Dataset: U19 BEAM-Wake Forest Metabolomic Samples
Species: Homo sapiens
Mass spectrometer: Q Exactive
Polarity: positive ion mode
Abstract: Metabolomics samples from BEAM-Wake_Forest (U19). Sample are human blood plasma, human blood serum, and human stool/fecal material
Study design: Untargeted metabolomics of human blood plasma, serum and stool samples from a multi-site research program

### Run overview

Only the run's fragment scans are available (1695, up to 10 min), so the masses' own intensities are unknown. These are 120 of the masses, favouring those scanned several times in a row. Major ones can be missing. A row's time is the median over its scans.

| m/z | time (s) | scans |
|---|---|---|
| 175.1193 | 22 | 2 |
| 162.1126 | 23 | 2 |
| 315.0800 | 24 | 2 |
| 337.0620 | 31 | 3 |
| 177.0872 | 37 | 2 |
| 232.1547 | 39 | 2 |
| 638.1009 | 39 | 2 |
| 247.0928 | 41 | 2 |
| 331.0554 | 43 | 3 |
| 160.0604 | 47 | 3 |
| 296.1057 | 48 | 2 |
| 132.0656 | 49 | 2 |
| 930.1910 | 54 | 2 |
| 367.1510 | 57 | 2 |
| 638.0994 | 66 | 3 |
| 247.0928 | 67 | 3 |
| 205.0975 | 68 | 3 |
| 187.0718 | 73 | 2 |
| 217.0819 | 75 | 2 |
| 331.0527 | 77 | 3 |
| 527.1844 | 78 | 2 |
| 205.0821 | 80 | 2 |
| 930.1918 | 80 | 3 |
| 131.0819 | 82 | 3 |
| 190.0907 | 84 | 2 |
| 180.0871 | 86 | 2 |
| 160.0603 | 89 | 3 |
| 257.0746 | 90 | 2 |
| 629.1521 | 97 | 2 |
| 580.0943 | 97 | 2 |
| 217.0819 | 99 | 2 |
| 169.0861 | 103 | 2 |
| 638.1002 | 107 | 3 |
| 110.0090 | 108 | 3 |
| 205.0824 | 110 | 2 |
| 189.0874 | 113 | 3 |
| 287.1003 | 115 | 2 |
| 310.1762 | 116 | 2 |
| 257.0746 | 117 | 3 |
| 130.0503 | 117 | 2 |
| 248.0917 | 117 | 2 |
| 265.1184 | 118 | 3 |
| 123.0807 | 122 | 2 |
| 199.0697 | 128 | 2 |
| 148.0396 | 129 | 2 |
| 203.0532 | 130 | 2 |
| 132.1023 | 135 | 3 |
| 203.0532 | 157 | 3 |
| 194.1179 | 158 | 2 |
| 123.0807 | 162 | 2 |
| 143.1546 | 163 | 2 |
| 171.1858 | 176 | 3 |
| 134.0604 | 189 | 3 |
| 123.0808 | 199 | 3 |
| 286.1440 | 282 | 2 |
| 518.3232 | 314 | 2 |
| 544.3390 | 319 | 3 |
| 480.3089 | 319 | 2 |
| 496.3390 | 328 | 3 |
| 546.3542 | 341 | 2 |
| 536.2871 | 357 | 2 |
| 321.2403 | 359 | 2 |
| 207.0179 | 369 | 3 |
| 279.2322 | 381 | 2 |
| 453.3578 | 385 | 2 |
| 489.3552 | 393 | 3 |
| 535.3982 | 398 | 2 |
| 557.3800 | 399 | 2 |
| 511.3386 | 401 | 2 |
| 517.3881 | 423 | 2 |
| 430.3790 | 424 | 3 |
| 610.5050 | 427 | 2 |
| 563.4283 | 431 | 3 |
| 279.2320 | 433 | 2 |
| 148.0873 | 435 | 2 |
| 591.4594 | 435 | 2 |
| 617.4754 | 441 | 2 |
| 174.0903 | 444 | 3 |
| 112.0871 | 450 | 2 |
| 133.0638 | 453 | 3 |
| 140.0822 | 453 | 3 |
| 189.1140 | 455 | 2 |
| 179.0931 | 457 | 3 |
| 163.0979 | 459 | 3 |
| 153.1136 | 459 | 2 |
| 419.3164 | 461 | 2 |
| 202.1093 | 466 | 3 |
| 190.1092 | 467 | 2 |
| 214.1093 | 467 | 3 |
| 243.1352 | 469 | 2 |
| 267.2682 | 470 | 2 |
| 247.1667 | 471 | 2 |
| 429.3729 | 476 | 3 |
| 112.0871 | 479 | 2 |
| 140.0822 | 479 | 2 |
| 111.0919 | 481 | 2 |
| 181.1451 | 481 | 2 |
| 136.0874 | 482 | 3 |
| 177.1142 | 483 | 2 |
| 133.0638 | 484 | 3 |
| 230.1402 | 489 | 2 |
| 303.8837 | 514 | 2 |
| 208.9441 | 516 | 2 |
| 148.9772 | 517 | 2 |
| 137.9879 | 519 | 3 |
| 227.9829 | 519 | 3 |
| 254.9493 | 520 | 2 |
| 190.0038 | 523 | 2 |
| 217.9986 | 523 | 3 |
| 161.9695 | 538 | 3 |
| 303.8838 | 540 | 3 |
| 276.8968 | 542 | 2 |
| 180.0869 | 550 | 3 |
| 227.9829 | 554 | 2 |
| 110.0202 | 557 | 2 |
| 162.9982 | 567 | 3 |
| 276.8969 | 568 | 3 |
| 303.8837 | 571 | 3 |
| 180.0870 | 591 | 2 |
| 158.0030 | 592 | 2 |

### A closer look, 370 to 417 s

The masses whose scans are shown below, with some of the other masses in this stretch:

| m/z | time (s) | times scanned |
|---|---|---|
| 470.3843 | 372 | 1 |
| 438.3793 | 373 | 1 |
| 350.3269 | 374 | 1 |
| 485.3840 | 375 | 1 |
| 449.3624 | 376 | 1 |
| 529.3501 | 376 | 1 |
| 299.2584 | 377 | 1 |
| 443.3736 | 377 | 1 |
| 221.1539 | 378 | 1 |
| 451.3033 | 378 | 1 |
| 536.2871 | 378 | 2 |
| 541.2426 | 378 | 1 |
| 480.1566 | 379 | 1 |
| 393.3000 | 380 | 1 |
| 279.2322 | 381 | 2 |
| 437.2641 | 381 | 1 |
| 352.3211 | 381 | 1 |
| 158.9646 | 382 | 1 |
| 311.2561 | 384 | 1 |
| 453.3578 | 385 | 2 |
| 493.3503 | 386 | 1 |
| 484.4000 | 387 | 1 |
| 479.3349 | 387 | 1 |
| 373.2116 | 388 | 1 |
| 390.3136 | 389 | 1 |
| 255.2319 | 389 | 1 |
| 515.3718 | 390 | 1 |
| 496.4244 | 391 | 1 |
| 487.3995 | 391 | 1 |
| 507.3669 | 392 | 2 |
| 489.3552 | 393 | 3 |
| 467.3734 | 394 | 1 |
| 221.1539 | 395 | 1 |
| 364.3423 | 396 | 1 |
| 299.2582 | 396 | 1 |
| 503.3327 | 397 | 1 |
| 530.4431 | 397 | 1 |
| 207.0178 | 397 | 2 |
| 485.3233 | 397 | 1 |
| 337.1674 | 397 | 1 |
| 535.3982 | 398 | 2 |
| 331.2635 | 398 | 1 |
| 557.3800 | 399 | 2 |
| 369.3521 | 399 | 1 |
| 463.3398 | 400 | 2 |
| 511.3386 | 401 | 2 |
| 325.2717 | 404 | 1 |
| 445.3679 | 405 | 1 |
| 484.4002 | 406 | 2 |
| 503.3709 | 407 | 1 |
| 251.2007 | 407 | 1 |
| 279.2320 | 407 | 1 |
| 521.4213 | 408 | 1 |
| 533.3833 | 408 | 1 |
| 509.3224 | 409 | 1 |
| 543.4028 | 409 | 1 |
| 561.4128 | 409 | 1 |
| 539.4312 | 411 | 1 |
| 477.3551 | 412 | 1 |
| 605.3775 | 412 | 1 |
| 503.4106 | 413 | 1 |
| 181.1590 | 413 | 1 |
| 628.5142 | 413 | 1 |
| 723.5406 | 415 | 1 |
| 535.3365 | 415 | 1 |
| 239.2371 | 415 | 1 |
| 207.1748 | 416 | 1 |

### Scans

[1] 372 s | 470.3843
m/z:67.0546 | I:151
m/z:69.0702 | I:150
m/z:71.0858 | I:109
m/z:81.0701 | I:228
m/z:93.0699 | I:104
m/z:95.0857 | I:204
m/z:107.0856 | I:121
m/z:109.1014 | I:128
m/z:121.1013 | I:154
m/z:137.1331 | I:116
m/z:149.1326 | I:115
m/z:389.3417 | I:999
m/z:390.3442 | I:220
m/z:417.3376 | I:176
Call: C27H52NO5+; most likely C27H48O5 as [M+NH4]+. No structure assigned.
Assigned peaks: 67.0546 = C5H7+; 69.0702 = C5H9+; 71.0858 = C5H11+; 81.0701 = C6H9+; 93.0699 = C7H9+; 95.0857 = C7H11+; 107.0856 = C8H11+; 109.1014 = C8H13+; 121.1013 = C9H13+; 137.1331 = C10H17+; 149.1326 = C11H17+; 389.3417 = C26H45O2+; 417.3376 = C27H45O3+ loss of 2 H2O + NH3

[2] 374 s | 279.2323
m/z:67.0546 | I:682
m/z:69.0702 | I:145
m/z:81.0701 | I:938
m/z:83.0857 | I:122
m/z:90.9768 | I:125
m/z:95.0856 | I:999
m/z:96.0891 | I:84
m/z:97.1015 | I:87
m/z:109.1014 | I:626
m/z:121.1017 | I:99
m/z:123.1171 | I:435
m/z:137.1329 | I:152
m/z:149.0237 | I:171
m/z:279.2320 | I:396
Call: Ion formula C18H31O2+; adduct and structure open. Class: Fatty Acyls.
Assigned peaks: 67.0546 = C5H7+; 69.0702 = C5H9+; 81.0701 = C6H9+ loss of C12H22O2; 83.0857 = C6H11+ loss of C12H20O2; 95.0856 = C7H11+ loss of C11H20O2; 97.1015 = C7H13+ loss of C11H18O2; 109.1014 = C8H13+ loss of C10H18O2; 121.1017 = C9H13+ loss of C9H18O2; 123.1171 = C9H15+ loss of C9H16O2; 137.1329 = C10H17+ loss of C8H14O2; 279.2320 = C18H31O2+ (precursor)

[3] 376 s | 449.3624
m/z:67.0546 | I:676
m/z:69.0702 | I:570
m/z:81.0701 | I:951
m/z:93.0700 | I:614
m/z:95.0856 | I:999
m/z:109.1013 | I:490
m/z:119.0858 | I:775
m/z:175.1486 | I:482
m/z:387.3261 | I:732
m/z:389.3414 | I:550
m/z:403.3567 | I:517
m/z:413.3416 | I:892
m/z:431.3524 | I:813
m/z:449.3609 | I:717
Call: Ion formula C28H49O4+; adduct and structure open.
Assigned peaks: 67.0546 = C5H7+; 69.0702 = C5H9+; 81.0701 = C6H9+; 93.0700 = C7H9+; 95.0856 = C7H11+; 109.1013 = C8H13+; 119.0858 = C9H11+; 175.1486 = C13H19+; 387.3261 = C26H43O2+ loss of C2H6O2; 389.3414 = C26H45O2+ loss of C2H4O2; 403.3567 = C27H47O2+ loss of CH2O2; 413.3416 = C28H45O2+ loss of 2 H2O; 431.3524 = C28H47O3+ loss of H2O; 449.3609 = C28H49O4+ (precursor)

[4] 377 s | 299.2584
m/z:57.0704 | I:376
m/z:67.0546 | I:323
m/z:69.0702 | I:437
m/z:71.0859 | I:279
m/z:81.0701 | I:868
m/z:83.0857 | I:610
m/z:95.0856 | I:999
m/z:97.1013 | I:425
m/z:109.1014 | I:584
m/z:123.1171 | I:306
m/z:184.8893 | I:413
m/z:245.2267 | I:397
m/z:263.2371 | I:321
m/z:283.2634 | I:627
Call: Ion formula C18H35O3+; adduct and structure open.
Assigned peaks: 57.0704 = C4H9+; 67.0546 = C5H7+; 69.0702 = C5H9+; 71.0859 = C5H11+; 81.0701 = C6H9+; 83.0857 = C6H11+; 95.0856 = C7H11+; 97.1013 = C7H13+; 109.1014 = C8H13+ loss of C10H22O3; 123.1171 = C9H15+ loss of C9H20O3; 245.2267 = C18H29+ loss of 3 H2O; 263.2371 = C18H31O+ loss of 2 H2O

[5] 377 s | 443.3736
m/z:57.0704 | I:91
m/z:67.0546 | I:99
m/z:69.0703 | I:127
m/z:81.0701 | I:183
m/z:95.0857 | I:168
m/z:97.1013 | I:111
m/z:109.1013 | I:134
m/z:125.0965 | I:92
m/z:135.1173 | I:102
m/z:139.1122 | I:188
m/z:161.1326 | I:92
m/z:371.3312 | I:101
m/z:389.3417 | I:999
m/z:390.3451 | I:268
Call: Ion formula probably C26H51O5+.
Assigned peaks: 57.0704 = C4H9+; 67.0546 = C5H7+; 69.0703 = C5H9+; 81.0701 = C6H9+; 95.0857 = C7H11+; 97.1013 = C7H13+; 109.1013 = C8H13+; 125.0965 = C8H13O+; 135.1173 = C10H15+; 139.1122 = C9H15O+; 161.1326 = C12H17+; 371.3312 = C26H43O+; 389.3417 = C26H45O2+ loss of 3 H2O

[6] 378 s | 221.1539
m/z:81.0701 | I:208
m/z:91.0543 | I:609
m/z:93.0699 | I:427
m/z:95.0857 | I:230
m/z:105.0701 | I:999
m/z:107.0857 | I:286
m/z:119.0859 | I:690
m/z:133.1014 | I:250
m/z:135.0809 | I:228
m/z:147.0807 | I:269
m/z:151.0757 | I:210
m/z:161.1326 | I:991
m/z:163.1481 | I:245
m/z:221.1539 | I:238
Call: Ion formula C14H21O2+; adduct and structure open.
Assigned peaks: 81.0701 = C6H9+ loss of C8H12O2; 91.0543 = C7H7+ loss of C7H14O2; 93.0699 = C7H9+ loss of C7H12O2; 95.0857 = C7H11+ loss of C7H10O2; 105.0701 = C8H9+ loss of C6H12O2; 107.0857 = C8H11+ loss of C6H10O2; 119.0859 = C9H11+ loss of C5H10O2; 133.1014 = C10H13+ loss of C4H8O2; 135.0809 = C9H11O+ loss of C5H10O; 147.0807 = C10H11O+ loss of C4H10O; 151.0757 = C9H11O2+ loss of C5H10; 161.1326 = C12H17+ loss of C2H4O2; 163.1481 = C12H19+ loss of C2H2O2; 221.1539 = C14H21O2+ (precursor)

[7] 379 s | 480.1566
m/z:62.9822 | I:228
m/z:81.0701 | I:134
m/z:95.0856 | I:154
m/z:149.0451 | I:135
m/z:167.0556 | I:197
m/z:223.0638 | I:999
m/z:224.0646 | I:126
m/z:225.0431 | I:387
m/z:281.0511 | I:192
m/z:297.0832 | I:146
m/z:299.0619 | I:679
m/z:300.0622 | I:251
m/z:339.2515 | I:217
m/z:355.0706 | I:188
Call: Low-mass fragments fit 149.0451 C5H9O5+, 95.0856 C7H11+, 81.0701 C6H9+. No confident formula. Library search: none.

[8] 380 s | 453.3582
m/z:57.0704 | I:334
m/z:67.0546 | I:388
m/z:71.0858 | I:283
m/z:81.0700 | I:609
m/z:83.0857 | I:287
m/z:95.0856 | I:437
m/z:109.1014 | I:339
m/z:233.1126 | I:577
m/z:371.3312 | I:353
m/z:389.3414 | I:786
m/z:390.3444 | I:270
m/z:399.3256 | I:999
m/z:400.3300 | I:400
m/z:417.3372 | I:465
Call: Ion formula probably C27H49O5+.
Assigned peaks: 57.0704 = C4H9+; 67.0546 = C5H7+; 71.0858 = C5H11+; 81.0700 = C6H9+; 83.0857 = C6H11+; 95.0856 = C7H11+; 109.1014 = C8H13+; 371.3312 = C26H43O+; 389.3414 = C26H45O2+ loss of CH2O2 + H2O; 399.3256 = C27H43O2+ loss of 3 H2O; 417.3372 = C27H45O3+ loss of 2 H2O

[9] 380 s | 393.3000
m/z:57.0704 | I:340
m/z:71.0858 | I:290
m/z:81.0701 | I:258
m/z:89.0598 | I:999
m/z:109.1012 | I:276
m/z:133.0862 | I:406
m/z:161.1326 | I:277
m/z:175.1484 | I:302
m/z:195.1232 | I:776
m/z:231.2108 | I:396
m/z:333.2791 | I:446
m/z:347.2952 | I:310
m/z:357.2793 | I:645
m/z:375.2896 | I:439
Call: Ion formula C24H41O4+; adduct and structure open.
Assigned peaks: 57.0704 = C4H9+; 71.0858 = C5H11+; 81.0701 = C6H9+; 109.1012 = C8H13+; 161.1326 = C12H17+; 175.1484 = C13H19+; 231.2108 = C17H27+ loss of C7H14O4; 333.2791 = C22H37O2+ loss of C2H4O2; 347.2952 = C23H39O2+ loss of CH2O2; 357.2793 = C24H37O2+ loss of 2 H2O; 375.2896 = C24H39O3+ loss of H2O

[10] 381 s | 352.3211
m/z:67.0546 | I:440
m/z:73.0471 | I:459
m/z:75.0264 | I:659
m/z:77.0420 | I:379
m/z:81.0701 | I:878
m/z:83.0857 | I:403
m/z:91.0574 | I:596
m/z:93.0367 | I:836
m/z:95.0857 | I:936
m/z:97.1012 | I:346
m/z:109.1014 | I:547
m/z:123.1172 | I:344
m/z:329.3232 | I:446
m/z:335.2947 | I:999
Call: Ion formula C22H42NO2+; adduct and structure open.
Assigned peaks: 67.0546 = C5H7+; 81.0701 = C6H9+; 83.0857 = C6H11+; 95.0857 = C7H11+; 97.1012 = C7H13+; 109.1014 = C8H13+; 123.1172 = C9H15+; 335.2947 = C22H39O2+ loss of NH3

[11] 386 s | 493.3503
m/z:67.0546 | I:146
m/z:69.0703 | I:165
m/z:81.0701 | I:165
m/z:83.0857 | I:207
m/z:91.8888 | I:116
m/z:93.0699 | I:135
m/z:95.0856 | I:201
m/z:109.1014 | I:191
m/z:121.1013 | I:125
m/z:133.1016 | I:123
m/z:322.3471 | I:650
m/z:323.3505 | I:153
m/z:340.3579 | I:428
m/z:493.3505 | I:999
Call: Low-mass fragments fit 133.1016 C10H13+, 121.1013 C9H13+, 109.1014 C8H13+, 95.0856 C7H11+, 93.0699 C7H9+, 83.0857 C6H11+, 81.0701 C6H9+, 69.0703 C5H9+, 67.0546 C5H7+. No confident formula. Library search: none.

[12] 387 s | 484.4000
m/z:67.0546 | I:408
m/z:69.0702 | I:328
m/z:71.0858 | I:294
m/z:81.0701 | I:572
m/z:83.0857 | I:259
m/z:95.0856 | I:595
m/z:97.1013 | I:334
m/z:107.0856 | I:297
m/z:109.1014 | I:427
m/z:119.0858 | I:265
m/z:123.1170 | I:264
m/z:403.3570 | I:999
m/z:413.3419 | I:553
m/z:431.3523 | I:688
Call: Ion formula C28H54NO5+; adduct and structure open.
Assigned peaks: 67.0546 = C5H7+; 69.0702 = C5H9+; 71.0858 = C5H11+; 81.0701 = C6H9+; 83.0857 = C6H11+; 95.0856 = C7H11+; 97.1013 = C7H13+; 107.0856 = C8H11+; 109.1014 = C8H13+; 119.0858 = C9H11+; 123.1170 = C9H15+; 403.3570 = C27H47O2+; 413.3419 = C28H45O2+; 431.3523 = C28H47O3+ loss of 2 H2O + NH3

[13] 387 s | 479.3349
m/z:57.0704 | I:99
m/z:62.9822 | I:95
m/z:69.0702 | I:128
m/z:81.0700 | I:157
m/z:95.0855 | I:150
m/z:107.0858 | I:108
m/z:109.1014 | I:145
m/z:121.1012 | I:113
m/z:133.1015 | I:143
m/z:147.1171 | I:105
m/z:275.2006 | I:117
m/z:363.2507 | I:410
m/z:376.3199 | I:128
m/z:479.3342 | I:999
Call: Low-mass fragments fit 147.1171 C11H15+, 133.1015 C10H13+, 121.1012 C9H13+, 109.1014 C8H13+, 107.0858 C8H11+, 95.0855 C7H11+, 81.0700 C6H9+, 69.0702 C5H9+, 57.0704 C4H9+. No confident formula. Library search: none.

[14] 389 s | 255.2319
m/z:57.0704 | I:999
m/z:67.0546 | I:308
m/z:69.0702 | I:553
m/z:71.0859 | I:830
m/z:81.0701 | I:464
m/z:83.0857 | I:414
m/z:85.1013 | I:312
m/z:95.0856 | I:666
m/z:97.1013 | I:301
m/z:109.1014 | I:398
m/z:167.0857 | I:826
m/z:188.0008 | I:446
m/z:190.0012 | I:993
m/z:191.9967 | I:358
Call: Ion formula C16H31O2+; adduct and structure open.
Assigned peaks: 57.0704 = C4H9+ loss of C12H22O2; 67.0546 = C5H7+ loss of C11H24O2; 69.0702 = C5H9+ loss of C11H22O2; 71.0859 = C5H11+ loss of C11H20O2; 81.0701 = C6H9+ loss of C10H22O2; 83.0857 = C6H11+ loss of C10H20O2; 85.1013 = C6H13+ loss of C10H18O2; 95.0856 = C7H11+ loss of C9H20O2; 97.1013 = C7H13+ loss of C9H18O2; 109.1014 = C8H13+ loss of C8H18O2

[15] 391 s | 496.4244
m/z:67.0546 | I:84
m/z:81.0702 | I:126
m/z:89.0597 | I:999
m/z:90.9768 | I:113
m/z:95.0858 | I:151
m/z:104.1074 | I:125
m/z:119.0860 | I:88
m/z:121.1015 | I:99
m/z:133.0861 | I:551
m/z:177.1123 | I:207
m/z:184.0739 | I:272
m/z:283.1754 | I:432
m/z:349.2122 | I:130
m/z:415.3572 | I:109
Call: Low-mass fragments fit 133.0861 C6H13O3+, 121.1015 C9H13+, 119.0860 C9H11+, 104.1074 C5H14NO+, 95.0858 C7H11+, 89.0597 C4H9O2+, 81.0702 C6H9+, 67.0546 C5H7+. No confident formula. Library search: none.

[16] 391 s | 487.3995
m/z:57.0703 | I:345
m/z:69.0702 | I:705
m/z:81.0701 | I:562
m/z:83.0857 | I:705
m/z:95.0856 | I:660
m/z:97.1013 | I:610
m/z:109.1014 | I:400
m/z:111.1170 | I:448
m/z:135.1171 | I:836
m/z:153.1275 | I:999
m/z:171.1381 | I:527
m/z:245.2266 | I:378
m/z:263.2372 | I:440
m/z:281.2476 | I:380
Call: C28H55O6+; most likely C28H54O6 as [M+H]+. No structure assigned. Class: Fatty Acyls.
Assigned peaks: 57.0703 = C4H9+; 69.0702 = C5H9+; 81.0701 = C6H9+; 83.0857 = C6H11+; 95.0856 = C7H11+; 97.1013 = C7H13+; 109.1014 = C8H13+; 111.1170 = C8H15+; 135.1171 = C10H15+; 153.1275 = C10H17O+; 171.1381 = C10H19O2+; 245.2266 = C18H29+; 263.2372 = C18H31O+; 281.2476 = C18H33O2+
Structure candidates for C28H54O6 [M+H]+, most likely first: CCCCCCCCC(O)C(CCCCCCCC(=O)O)OC(=O)CC(C)CCCC(C)(C)O, p=0.14; CCCCCCCCC(OC(=O)CC(C)CCCC(C)(C)O)C(O)CCCCCCCC(=O)O, p=0.08; not listed, p=0.78

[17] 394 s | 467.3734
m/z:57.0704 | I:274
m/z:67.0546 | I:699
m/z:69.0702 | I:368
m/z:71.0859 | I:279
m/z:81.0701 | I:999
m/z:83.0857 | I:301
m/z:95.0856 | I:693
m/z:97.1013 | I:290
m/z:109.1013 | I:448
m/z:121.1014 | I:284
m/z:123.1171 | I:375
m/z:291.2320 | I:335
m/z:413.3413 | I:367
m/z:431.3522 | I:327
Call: Ion formula C28H51O5+; adduct and structure open.
Assigned peaks: 57.0704 = C4H9+; 67.0546 = C5H7+; 69.0702 = C5H9+; 71.0859 = C5H11+; 81.0701 = C6H9+; 83.0857 = C6H11+; 95.0856 = C7H11+; 97.1013 = C7H13+; 109.1013 = C8H13+; 121.1014 = C9H13+; 123.1171 = C9H15+; 291.2320 = C19H31O2+ loss of C9H20O3; 413.3413 = C28H45O2+ loss of 3 H2O; 431.3522 = C28H47O3+ loss of 2 H2O

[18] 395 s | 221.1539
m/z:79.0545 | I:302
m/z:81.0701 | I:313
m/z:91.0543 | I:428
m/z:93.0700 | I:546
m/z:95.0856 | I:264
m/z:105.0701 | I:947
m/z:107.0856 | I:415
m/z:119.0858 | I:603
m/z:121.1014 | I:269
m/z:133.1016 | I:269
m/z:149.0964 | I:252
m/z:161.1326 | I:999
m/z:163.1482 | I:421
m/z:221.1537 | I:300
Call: Ion formula C14H21O2+; adduct and structure open.
Assigned peaks: 79.0545 = C6H7+ loss of C8H14O2; 81.0701 = C6H9+ loss of C8H12O2; 91.0543 = C7H7+ loss of C7H14O2; 93.0700 = C7H9+ loss of C7H12O2; 95.0856 = C7H11+ loss of C7H10O2; 105.0701 = C8H9+ loss of C6H12O2; 107.0856 = C8H11+ loss of C6H10O2; 119.0858 = C9H11+ loss of C5H10O2; 121.1014 = C9H13+ loss of C5H8O2; 133.1016 = C10H13+ loss of C4H8O2; 149.0964 = C10H13O+ loss of C4H8O; 161.1326 = C12H17+ loss of C2H4O2; 163.1482 = C12H19+ loss of C2H2O2; 221.1537 = C14H21O2+ (precursor)

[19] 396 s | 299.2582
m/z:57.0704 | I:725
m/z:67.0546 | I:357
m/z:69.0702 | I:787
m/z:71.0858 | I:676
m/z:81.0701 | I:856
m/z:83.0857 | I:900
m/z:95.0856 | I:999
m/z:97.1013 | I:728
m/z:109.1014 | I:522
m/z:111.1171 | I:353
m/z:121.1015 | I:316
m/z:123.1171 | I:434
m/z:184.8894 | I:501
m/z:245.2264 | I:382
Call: Ion formula C18H35O3+; adduct and structure open.
Assigned peaks: 57.0704 = C4H9+; 67.0546 = C5H7+; 69.0702 = C5H9+; 71.0858 = C5H11+; 81.0701 = C6H9+; 83.0857 = C6H11+; 95.0856 = C7H11+; 97.1013 = C7H13+; 109.1014 = C8H13+ loss of C10H22O3; 111.1171 = C8H15+ loss of C10H20O3; 121.1015 = C9H13+; 123.1171 = C9H15+ loss of C9H20O3; 245.2264 = C18H29+ loss of 3 H2O

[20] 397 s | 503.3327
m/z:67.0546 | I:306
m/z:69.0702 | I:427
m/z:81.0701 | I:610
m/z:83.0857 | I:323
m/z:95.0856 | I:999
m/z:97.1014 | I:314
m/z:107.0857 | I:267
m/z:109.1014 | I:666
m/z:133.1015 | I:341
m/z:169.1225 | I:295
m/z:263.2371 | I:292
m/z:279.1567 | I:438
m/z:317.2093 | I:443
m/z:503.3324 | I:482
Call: Low-mass fragments fit 169.1225 C10H17O2+, 133.1015 C10H13+, 109.1014 C8H13+, 107.0857 C8H11+, 97.1014 C7H13+, 95.0856 C7H11+, 83.0857 C6H11+, 81.0701 C6H9+, 69.0702 C5H9+, 67.0546 C5H7+. Tentative formulas, best first: C25H47N2O8+ 0.47. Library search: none.

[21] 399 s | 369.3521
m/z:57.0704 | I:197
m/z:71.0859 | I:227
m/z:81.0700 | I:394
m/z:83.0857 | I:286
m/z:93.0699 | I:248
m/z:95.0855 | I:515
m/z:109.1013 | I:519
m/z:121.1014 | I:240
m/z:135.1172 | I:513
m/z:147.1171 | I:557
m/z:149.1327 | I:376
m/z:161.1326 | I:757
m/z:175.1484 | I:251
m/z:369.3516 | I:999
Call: Ion formula C27H45+; adduct and structure open. Class: Steroids and steroid derivatives.
Assigned peaks: 57.0704 = C4H9+; 71.0859 = C5H11+; 81.0700 = C6H9+; 83.0857 = C6H11+; 93.0699 = C7H9+; 95.0855 = C7H11+; 109.1013 = C8H13+; 121.1014 = C9H13+; 135.1172 = C10H15+; 147.1171 = C11H15+; 149.1327 = C11H17+; 161.1326 = C12H17+; 175.1484 = C13H19+ loss of C14H26; 369.3516 = C27H45+ (precursor)

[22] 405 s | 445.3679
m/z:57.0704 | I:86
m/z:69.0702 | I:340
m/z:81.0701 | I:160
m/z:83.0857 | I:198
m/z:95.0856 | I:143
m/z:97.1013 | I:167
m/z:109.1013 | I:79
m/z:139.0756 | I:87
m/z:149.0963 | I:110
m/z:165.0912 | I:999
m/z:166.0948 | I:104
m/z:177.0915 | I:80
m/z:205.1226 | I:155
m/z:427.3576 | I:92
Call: Ion formula C29H49O3+; adduct and structure open. Class: Prenol lipids.
Assigned peaks: 57.0704 = C4H9+; 69.0702 = C5H9+; 81.0701 = C6H9+; 83.0857 = C6H11+; 95.0856 = C7H11+; 97.1013 = C7H13+; 109.1013 = C8H13+; 139.0756 = C8H11O2+; 149.0963 = C10H13O+; 165.0912 = C10H13O2+; 177.0915 = C11H13O2+; 205.1226 = C13H17O2+; 427.3576 = C29H47O2+ loss of H2O

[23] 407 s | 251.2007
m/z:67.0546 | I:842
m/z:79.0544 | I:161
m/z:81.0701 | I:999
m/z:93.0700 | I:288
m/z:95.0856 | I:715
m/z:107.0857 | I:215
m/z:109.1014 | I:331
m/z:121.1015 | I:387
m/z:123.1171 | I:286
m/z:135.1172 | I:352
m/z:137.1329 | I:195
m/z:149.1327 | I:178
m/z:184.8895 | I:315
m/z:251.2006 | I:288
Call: Ion formula C16H27O2+; adduct and structure open. Class: Fatty Acyls.
Assigned peaks: 67.0546 = C5H7+ loss of C11H20O2; 79.0544 = C6H7+ loss of C10H20O2; 81.0701 = C6H9+ loss of C10H18O2; 93.0700 = C7H9+ loss of C9H18O2; 95.0856 = C7H11+ loss of C9H16O2; 107.0857 = C8H11+ loss of C8H16O2; 109.1014 = C8H13+ loss of C8H14O2; 121.1015 = C9H13+ loss of C7H14O2; 123.1171 = C9H15+ loss of C7H12O2; 135.1172 = C10H15+ loss of C6H12O2; 137.1329 = C10H17+ loss of C6H10O2; 149.1327 = C11H17+ loss of C5H10O2; 251.2006 = C16H27O2+ (precursor)

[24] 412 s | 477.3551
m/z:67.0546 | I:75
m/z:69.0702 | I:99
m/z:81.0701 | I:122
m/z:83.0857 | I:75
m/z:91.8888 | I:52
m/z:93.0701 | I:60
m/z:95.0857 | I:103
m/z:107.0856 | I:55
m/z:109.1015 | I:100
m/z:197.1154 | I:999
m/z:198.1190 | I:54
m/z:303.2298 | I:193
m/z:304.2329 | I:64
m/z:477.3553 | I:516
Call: Low-mass fragments fit 109.1015 C8H13+, 107.0856 C8H11+, 95.0857 C7H11+, 93.0701 C7H9+, 83.0857 C6H11+, 81.0701 C6H9+, 69.0702 C5H9+, 67.0546 C5H7+. Tentative formulas, best first: C27H50NaO5+ 0.10. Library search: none.

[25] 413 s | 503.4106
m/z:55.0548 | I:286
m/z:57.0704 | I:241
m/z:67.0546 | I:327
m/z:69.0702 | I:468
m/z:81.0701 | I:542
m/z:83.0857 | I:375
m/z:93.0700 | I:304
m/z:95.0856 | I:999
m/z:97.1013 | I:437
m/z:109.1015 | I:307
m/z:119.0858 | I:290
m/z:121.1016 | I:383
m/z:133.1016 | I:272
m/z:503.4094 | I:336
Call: Ion formula C32H55O4+; adduct and structure open.
Assigned peaks: 55.0548 = C4H7+; 57.0704 = C4H9+; 67.0546 = C5H7+; 69.0702 = C5H9+; 81.0701 = C6H9+; 83.0857 = C6H11+; 93.0700 = C7H9+; 95.0856 = C7H11+; 97.1013 = C7H13+; 109.1015 = C8H13+; 119.0858 = C9H11+; 121.1016 = C9H13+; 133.1016 = C10H13+; 503.4094 = C32H55O4+ (precursor)

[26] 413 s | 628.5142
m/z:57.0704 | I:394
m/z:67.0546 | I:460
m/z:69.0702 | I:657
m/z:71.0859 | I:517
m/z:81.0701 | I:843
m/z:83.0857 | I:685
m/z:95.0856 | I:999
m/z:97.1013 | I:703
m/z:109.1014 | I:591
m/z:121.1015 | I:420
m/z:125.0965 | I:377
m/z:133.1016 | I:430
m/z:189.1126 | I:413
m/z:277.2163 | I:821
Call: Tentative formulas, best first: C36H70NO7+ 0.80. If C36H70NO7+: fragments: 277.2163 C18H29O2+, 189.1126 C9H17O4+, 133.1016 C10H13+, 125.0965 C8H13O+, 121.1015 C9H13+, 109.1014 C8H13+, 97.1013 C7H13+, 95.0856 C7H11+, 83.0857 C6H11+, 81.0701 C6H9+, 71.0859 C5H11+, 69.0702 C5H9+, 67.0546 C5H7+, 57.0704 C4H9+. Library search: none.

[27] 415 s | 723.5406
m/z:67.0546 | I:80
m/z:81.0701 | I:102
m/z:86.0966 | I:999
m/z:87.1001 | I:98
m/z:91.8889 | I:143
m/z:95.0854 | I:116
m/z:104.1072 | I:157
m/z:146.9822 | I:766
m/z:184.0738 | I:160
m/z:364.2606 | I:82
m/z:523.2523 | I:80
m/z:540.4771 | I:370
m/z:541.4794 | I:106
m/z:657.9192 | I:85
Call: C39H77N2NaO6P+; most likely C39H77N2O6P as [M+Na]+. No structure assigned. Class: Sphingolipids.
Assigned peaks: 67.0546 = C5H7+; 81.0701 = C6H9+; 86.0966 = C5H12N+; 95.0854 = C7H11+; 104.1072 = C5H14NO+; 146.9822 = C2H5NaO4P+

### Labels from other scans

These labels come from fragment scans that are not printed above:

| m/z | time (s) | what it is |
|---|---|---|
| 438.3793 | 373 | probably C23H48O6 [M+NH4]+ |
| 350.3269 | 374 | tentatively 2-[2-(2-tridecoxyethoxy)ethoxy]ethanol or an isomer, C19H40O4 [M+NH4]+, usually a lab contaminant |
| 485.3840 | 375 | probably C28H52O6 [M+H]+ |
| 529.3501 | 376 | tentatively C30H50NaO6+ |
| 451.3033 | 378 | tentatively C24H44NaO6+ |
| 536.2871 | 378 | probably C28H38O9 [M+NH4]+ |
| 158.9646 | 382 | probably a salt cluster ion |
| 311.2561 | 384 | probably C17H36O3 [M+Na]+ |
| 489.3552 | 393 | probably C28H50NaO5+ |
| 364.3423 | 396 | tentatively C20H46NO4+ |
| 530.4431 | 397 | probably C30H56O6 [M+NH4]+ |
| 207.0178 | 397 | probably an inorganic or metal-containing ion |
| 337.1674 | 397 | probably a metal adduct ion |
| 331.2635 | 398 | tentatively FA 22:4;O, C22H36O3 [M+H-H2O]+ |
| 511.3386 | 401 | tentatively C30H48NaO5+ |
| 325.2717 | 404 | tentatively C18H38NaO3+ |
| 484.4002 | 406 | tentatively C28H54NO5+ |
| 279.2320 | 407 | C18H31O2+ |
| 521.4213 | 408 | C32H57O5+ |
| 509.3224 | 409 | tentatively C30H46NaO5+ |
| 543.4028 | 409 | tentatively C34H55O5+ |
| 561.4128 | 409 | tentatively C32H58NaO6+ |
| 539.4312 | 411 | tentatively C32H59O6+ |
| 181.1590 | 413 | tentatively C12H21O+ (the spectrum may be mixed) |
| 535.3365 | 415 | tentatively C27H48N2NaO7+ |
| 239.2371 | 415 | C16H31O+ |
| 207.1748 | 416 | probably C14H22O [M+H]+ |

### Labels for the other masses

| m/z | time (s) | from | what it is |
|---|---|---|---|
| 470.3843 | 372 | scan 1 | probably C27H48O5 [M+NH4]+ |
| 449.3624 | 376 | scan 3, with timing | probably [M+H-2H2O]+ of the molecule that gives 485.3840 (C28H52O6) |
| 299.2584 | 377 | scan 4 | C18H35O3+ |
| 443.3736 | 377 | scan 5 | tentatively C26H51O5+ |
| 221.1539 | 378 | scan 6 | C14H21O2+ |
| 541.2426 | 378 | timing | probably [M+Na]+ of the molecule that gives 536.2871 (C28H38O9) |
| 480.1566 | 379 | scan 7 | unknown |
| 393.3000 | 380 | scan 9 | C24H41O4+ |
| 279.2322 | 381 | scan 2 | C18H31O2+ |
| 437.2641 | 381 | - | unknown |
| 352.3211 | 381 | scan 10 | C22H42NO2+ |
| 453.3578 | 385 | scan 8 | tentatively C27H49O5+ |
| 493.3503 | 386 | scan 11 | unknown |
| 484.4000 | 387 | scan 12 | C28H54NO5+ |
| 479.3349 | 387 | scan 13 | unknown |
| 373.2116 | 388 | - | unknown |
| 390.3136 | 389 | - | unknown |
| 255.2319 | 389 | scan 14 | C16H31O2+ |
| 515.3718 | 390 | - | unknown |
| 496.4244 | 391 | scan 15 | unknown |
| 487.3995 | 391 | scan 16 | probably C28H54O6 [M+H]+ |
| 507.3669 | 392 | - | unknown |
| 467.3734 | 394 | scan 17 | C28H51O5+ |
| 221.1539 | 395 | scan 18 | C14H21O2+ |
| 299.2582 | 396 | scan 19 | C18H35O3+ |
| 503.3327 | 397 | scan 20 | unknown |
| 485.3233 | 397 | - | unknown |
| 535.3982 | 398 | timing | probably [M+Na]+ of the molecule that gives 530.4431 (C30H56O6) |
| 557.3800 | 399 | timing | probably [M+2Na-H]+ of the molecule that gives 530.4431 (C30H56O6) |
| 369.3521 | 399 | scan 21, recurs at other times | C27H45+ (perhaps background, or a peak's tail) |
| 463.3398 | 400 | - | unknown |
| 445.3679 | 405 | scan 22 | C29H49O3+ |
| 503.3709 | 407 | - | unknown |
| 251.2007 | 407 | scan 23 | C16H27O2+ |
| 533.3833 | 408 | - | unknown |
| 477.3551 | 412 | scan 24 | unknown |
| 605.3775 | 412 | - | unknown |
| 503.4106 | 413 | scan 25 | C32H55O4+ |
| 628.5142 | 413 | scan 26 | unknown |
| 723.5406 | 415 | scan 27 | probably C39H77N2O6P [M+Na]+ |

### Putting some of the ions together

- At 375 s, 2 masses probably come from one molecule, C28H52O6: 485.3840 [M+H]+ and 449.3624 [M+H-2H2O]+.
- At 378 s, 2 masses probably come from one molecule, C28H38O9: 536.2871 [M+NH4]+ and 541.2426 [M+Na]+.
- At 397 s, 3 masses probably come from one molecule, C30H56O6: 530.4431 [M+NH4]+, 535.3982 [M+Na]+ and 557.3800 [M+2Na-H]+.